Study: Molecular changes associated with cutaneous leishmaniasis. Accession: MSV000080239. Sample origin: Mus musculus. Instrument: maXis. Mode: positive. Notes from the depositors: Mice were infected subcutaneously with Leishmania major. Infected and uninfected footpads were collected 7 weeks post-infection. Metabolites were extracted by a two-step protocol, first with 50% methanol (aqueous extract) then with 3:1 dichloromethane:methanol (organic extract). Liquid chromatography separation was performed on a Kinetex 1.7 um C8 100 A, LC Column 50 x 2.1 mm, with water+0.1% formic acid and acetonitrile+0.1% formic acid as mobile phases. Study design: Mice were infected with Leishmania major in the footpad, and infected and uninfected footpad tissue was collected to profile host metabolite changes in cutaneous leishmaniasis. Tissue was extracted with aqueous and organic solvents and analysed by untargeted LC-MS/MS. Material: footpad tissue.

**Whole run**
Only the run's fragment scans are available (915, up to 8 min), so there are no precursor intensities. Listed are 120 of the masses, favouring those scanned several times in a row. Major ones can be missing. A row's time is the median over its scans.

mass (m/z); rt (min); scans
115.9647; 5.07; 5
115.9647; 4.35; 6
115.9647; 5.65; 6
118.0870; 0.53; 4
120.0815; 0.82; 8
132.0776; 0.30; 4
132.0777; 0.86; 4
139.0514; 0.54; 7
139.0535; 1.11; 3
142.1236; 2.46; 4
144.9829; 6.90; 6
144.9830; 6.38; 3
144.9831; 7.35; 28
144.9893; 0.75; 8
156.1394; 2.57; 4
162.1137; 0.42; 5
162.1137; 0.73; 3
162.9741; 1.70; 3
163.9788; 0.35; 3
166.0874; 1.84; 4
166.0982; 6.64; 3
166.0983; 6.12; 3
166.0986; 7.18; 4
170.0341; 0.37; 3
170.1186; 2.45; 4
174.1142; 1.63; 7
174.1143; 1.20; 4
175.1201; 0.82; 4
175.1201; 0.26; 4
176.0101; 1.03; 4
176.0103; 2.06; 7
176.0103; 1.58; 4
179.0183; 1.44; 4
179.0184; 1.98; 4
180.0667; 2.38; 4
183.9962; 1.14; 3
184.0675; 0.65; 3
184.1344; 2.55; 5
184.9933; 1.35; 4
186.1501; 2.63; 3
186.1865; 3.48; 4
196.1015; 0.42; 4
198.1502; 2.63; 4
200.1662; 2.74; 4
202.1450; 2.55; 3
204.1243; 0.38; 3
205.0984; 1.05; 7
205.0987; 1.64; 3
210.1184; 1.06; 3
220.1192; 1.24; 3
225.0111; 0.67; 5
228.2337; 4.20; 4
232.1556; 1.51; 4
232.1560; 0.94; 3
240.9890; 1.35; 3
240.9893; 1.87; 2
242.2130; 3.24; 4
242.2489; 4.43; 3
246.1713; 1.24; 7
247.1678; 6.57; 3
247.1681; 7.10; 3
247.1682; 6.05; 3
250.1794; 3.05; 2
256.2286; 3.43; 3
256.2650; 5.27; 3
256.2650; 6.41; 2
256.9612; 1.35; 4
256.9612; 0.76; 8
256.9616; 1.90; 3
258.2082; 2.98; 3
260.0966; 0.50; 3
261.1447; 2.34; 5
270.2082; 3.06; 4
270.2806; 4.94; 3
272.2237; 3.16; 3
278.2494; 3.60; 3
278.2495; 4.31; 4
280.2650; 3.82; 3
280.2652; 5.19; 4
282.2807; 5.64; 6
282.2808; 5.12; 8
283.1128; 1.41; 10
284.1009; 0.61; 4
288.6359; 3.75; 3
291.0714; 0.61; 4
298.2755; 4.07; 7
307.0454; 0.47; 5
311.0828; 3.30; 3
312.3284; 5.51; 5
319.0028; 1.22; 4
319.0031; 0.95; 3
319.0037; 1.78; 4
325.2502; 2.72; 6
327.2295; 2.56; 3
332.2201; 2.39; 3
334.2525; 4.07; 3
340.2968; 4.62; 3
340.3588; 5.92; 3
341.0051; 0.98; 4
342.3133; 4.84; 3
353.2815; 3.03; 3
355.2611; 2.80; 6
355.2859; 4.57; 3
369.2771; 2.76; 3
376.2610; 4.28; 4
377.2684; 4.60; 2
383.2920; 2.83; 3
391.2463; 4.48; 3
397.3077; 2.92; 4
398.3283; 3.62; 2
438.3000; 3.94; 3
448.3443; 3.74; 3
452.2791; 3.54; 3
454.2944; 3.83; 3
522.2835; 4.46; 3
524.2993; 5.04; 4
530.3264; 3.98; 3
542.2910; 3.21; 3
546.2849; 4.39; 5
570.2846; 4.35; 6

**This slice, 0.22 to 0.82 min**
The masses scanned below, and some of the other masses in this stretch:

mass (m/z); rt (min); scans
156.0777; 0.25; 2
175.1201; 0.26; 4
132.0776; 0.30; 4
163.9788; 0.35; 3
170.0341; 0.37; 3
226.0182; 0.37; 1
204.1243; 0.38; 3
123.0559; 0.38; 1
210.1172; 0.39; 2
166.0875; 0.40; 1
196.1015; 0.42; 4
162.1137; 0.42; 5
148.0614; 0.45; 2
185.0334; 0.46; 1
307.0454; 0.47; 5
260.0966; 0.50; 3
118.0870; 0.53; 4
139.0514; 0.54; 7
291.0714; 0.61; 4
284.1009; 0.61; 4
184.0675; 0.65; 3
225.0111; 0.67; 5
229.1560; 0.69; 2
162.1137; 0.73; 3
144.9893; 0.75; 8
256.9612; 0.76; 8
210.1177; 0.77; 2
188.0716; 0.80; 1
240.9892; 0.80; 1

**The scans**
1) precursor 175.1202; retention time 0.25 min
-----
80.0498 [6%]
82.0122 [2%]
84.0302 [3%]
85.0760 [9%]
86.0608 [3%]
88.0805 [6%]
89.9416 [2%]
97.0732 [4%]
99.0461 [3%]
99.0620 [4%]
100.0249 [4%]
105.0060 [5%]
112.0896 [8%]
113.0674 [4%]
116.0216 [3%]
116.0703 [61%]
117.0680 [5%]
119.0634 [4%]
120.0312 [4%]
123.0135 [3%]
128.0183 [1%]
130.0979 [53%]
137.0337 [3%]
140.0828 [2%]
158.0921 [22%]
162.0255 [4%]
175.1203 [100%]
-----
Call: Tentatively Arginine, NC(N)=NCCCC(N)C(=O)O or a related isomer (C6H14N4O2, [M+H]+). A better scan would help confirm this.
Structure candidates for C6H14N4O2 [M+H]+, most likely first: Arginine, NC(N)=NCCCC(N)C(=O)O, p=45% | 2-amino-4-[carbamimidoyl(methyl)amino]butanoic acid, CN(CCC(N)C(=O)O)C(=N)N, p=3% | none of these, p=52%
Peaks: 80.0498: C5H6N+ | 85.0760: C4H9N2+ loss of C2H6N2O2 | 86.0608: C4H8NO+ loss of C2H7N3O | 116.0703: C5H10NO2+ loss of CH5N3 | 130.0979: C5H12N3O+ loss of CH3NO | 158.0921: C6H12N3O2+ loss of NH3 | 175.1203: precursor

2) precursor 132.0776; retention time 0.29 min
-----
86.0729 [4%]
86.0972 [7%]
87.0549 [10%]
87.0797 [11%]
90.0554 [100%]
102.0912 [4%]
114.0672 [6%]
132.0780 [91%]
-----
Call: Likely Creatine, CN(CC(=O)O)C(=N)N (C4H9N3O2, [M+H]+).
Structure candidates for C4H9N3O2 [M+H]+, most likely first: Creatine, CN(CC(=O)O)C(=N)N, p=86% | none of these, p=14%
Peaks: 87.0549: C3H7N2O+ loss of CH3NO | 90.0554: C3H8NO2+ loss of CH2N2 | 114.0672: C4H8N3O+ loss of H2O | 132.0780: precursor

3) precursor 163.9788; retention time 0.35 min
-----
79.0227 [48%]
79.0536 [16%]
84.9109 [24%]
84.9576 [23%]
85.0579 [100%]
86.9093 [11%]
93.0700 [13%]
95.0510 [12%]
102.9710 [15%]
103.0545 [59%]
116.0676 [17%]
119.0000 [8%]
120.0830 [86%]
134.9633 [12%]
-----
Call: No confident formula. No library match.

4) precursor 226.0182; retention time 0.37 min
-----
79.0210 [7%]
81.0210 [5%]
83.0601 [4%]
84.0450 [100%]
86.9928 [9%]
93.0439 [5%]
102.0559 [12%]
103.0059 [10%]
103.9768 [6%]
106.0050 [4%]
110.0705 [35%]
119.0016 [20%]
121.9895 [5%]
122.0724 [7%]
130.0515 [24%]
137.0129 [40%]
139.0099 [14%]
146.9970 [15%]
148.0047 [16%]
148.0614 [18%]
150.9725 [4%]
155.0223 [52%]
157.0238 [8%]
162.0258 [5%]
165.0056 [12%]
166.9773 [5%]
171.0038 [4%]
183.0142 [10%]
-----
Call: Small ions: 84.0450 C4H6NO+. No confident formula. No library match.

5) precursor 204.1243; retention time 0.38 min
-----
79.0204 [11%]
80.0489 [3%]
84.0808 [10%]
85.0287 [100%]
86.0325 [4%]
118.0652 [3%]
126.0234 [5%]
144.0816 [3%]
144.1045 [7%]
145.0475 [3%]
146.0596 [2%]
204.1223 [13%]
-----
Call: Ion formula C9H18NO4+; adduct and structure open. A better scan would help confirm this.
Peaks: 84.0808: C5H10N+ | 85.0287: C4H5O2+ | 204.1223: precursor

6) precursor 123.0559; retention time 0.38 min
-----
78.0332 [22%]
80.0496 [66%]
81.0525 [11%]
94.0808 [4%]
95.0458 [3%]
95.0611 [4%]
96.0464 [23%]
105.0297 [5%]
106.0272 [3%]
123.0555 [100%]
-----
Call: Likely Nicotinamide, NC(=O)c1cccnc1 (C6H6N2O, [M+H]+). A better scan would help confirm this.
Structure candidates for C6H6N2O [M+H]+, most likely first: Nicotinamide, NC(=O)c1cccnc1, p=78% | none of these, p=22%
Peaks: 78.0332: C5H4N+ loss of CH3NO | 80.0496: C5H6N+ loss of HNCO | 95.0611: C5H7N2+ loss of CO | 123.0555: precursor

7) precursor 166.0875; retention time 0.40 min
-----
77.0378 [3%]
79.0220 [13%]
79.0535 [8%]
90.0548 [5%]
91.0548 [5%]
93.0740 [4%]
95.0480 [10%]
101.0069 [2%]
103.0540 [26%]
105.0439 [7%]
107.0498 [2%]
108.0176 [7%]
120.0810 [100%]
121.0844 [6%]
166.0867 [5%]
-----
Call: Formula C9H11NO2, ion [M+H]+. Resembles Phenylalanine (NC(Cc1ccccc1)C(=O)O) but not peak for peak; possibly an isomer.
Peaks: 79.0535: C6H7+ loss of C3H5NO2 | 91.0548: C7H7+ loss of C2H5NO2 | 95.0480: C6H7O+ loss of C3H5NO | 103.0540: C8H7+ loss of CH5NO2 | 107.0498: C7H7O+ loss of C2H5NO | 120.0810: C8H10N+ loss of CH2O2 | 166.0867: precursor

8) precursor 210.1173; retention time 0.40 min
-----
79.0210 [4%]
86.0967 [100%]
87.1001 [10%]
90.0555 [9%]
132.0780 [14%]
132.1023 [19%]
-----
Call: Tentative formulas, best first: C8H20NO3S+, score 0.79. Under C8H20NO3S+: assigned product ions: 132.1023 C6H14NO2+, 90.0555 C3H8NO2+, 86.0967 C5H12N+, 79.0210 C2H7OS+. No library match.

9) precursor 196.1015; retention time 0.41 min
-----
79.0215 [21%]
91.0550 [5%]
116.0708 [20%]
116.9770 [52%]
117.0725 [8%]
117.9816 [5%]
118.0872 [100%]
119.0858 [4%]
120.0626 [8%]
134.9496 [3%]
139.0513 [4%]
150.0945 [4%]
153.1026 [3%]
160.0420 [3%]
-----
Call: Best ion formula, uncertain: C7H18NO3S+. A better scan would help confirm this.
Peaks: 79.0215: C2H7OS+ | 91.0550: C7H7+ | 116.0708: C5H10NO2+ | 118.0872: C5H12NO2+ loss of C2H6OS

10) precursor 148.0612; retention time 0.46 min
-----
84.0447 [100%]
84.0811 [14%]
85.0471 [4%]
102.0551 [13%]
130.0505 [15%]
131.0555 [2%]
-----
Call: [M+H]+ of glutamic acid (C5H9NO4); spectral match. NC(CCC(=O)O)C(=O)O A positional isomer or stereoisomer could give the same spectrum.
Peaks: 84.0447: C4H6NO+ loss of CH2O2 + H2O | 102.0551: C4H8NO2+ loss of CH2O2 | 130.0505: C5H8NO3+ loss of H2O

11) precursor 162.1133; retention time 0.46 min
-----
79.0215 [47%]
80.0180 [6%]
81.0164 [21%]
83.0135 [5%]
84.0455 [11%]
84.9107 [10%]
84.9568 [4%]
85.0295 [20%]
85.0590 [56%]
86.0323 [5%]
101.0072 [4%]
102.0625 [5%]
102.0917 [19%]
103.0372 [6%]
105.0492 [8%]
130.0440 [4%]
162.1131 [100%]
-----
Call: Ion formula C7H16NO3+; adduct and structure open.

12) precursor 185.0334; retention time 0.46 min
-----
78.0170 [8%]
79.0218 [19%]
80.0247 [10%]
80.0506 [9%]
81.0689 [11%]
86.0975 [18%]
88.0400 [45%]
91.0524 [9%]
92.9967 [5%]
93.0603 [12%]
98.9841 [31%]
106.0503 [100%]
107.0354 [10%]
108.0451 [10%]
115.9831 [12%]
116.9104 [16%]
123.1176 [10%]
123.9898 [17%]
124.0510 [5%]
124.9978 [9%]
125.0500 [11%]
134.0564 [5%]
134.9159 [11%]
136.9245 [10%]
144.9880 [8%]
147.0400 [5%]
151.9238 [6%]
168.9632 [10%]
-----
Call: [M+K]+ of C5H10N2O3; best candidate, uncertain: Glutamine, NC(=O)CCC(N)C(=O)O. This ion alone may not settle the call.
Peaks: 80.0247: C5H4O+• | 80.0506: C5H6N+ | 88.0400: C3H6NO2+ loss of C2H4KNO | 98.9841: C2H4KO2+ loss of C3H6N2O | 106.0503: C3H8NO3+ loss of C2H2KN

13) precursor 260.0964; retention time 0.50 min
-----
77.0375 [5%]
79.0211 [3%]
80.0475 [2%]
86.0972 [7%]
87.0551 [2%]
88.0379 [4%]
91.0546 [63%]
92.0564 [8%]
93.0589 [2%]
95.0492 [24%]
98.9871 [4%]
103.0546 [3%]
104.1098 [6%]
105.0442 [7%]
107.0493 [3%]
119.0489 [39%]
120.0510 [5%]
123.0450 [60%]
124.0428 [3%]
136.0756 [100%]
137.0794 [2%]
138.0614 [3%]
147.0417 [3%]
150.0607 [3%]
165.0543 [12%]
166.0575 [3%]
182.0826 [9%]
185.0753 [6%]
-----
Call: Tentative formulas, best first: C11H18NO4S+, score 0.59. If right, neutral C11H17NO4S, [M+H]+. Under C11H18NO4S+: fragment formulas: 182.0826 C9H12NO3+, 165.0543 C9H9O3+, 136.0756 C8H10NO+, 123.0450 C7H7O2+, 119.0489 C8H7O+, 95.0492 C6H7O+, 91.0546 C7H7+, 86.0972 C5H12N+, 77.0375 C6H5+. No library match.

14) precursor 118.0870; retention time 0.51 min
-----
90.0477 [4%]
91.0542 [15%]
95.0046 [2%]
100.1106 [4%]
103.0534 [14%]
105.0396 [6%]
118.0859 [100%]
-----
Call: Ion formula C5H12NO2+; adduct and structure open.

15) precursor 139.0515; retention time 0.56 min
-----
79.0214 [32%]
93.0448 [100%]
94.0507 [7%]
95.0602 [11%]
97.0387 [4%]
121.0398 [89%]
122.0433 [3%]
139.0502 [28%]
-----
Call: C6H6N2O2, seen as [M+H]+. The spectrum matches Urocanic acid, O=C(O)C=Cc1c[nH]cn1 (MSI level 2).
Peaks: 93.0448: C5H5N2+ loss of CH2O2 | 95.0602: C5H7N2+ loss of CO2 | 97.0387: C4H5N2O+ loss of C2H2O | 121.0398: C6H5N2O+ loss of H2O | 139.0502: precursor

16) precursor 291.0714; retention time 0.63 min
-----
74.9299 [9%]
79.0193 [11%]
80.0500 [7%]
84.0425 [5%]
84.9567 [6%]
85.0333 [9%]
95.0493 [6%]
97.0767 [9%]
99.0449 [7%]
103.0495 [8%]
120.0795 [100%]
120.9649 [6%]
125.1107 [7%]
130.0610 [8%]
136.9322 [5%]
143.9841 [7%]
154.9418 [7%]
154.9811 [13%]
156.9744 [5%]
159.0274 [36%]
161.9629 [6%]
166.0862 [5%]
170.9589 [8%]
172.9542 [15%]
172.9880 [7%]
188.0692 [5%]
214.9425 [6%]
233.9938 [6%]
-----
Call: Ion formula C10H12N4NaO5+; adduct and structure open. A better scan would help confirm this.

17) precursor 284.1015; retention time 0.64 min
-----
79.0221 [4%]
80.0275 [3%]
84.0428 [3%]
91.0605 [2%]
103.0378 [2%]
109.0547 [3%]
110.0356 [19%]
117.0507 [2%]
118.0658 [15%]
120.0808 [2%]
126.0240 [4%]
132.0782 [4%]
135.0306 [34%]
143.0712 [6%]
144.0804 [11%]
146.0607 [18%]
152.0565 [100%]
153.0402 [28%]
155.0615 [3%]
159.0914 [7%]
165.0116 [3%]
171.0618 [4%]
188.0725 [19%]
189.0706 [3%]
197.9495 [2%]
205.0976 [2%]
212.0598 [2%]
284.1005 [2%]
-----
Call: C10H14N5O5+; most likely C10H13N5O5 as [M+H]+. No structure assigned.
Structure candidates for C10H13N5O5 [M+H]+, most likely first: Guanosine, Nc1nc2c(ncn2C2OC(CO)C(O)C2O)c(=O)[nH]1, p=39% | none of these, p=61%
Peaks: 110.0356: C4H4N3O+ | 118.0658: C8H8N+ | 135.0306: C5H3N4O+ | 143.0712: C7H11O3+ | 152.0565: C5H6N5O+ | 153.0402: C5H5N4O2+ | 284.1005: precursor

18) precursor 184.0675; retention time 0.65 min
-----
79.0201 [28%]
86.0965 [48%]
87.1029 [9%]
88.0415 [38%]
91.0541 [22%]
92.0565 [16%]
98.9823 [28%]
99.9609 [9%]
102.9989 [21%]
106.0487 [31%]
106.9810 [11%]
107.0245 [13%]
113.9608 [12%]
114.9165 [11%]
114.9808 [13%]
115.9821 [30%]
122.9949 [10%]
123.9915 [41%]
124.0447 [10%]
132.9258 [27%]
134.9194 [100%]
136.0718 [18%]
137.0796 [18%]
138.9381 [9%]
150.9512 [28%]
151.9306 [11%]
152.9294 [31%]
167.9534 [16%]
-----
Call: Small ions: 106.0487 C3H8NO3+. No confident formula. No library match.

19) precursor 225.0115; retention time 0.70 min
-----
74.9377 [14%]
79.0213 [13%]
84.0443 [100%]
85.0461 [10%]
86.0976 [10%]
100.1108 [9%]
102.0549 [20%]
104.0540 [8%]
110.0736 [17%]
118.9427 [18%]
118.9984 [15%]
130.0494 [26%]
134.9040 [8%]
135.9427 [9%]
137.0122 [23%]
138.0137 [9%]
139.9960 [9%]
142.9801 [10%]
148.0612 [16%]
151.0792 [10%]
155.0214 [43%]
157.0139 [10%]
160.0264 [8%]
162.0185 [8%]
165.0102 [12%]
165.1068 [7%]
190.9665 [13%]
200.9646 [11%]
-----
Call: Best ion formula, uncertain: C7H10KN2O2S+. This spectrum alone may not be enough to confirm it.
Peaks: 79.0213: C2H7OS+ | 84.0443: C4H6NO+ | 102.0549: C4H8NO2+ | 104.0540: C4H10NS+ | 137.0122: C4H6KN2O+ loss of C3H4OS | 155.0214: C4H8KN2O2+ loss of C3H2S | 190.9665: C6H4KN2OS+

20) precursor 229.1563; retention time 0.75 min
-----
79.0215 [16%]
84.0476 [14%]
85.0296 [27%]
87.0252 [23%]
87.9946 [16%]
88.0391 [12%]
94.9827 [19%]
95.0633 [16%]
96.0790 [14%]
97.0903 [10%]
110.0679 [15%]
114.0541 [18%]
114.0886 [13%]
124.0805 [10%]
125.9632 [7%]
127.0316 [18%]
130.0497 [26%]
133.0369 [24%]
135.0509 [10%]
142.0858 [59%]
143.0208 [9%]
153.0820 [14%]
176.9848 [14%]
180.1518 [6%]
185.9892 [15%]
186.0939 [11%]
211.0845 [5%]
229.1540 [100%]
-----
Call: Best ion formula, uncertain: C11H21N2O3+.

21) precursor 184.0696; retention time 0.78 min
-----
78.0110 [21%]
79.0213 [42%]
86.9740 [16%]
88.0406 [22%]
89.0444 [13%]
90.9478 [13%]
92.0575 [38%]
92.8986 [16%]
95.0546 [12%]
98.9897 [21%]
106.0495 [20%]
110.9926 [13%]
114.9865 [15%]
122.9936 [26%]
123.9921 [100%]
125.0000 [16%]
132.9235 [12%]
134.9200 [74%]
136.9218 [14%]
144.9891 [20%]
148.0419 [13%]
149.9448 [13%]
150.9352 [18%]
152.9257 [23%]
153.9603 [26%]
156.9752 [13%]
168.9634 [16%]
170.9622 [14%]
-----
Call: Small ions: 106.0495 C3H8NO3+, 88.0406 C3H6NO2+. No confident formula. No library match.

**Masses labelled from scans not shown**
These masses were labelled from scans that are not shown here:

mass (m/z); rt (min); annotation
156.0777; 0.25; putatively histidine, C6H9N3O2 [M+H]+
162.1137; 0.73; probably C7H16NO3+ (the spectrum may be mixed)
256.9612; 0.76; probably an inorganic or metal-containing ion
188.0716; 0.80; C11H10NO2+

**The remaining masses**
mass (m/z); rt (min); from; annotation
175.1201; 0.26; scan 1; tentatively Arginine or an isomer, C6H14N4O2 [M+H]+
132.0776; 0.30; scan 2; likely Creatine, C4H9N3O2 [M+H]+
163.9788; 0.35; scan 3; unassigned
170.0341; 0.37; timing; probably [M+K]+ of the molecule that gives 132.0776 (likely Creatine)
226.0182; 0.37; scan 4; unassigned
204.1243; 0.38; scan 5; probably C9H18NO4+
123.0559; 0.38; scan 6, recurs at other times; likely Nicotinamide, C6H6N2O [M+H]+ (perhaps background, or a peak's tail)
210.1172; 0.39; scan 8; unassigned
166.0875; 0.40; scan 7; tentatively Phenylalanine or an isomer, C9H11NO2 [M+H]+
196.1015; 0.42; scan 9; tentatively C7H18NO3S+
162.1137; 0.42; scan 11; probably C7H16NO3+
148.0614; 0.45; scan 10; putatively glutamic acid, C5H9NO4 [M+H]+
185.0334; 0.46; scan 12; tentatively Glutamine, C5H10N2O3 [M+K]+
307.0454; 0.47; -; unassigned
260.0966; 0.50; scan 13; unassigned
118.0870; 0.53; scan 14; probably C5H12NO2+
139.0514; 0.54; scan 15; putatively Urocanic acid, C6H6N2O2 [M+H]+
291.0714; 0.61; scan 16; probably C10H12N4NaO5+
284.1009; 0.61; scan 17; probably C10H13N5O5 [M+H]+
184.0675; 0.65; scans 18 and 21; unassigned
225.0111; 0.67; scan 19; tentatively C7H10KN2O2S+
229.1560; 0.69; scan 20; tentatively C11H21N2O3+
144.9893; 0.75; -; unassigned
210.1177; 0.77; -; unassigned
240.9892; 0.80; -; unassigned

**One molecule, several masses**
- At 0.30 min, 2 masses probably come from one molecule, likely Creatine (C4H9N3O2): 132.0776 [M+H]+ and 170.0341 [M+K]+.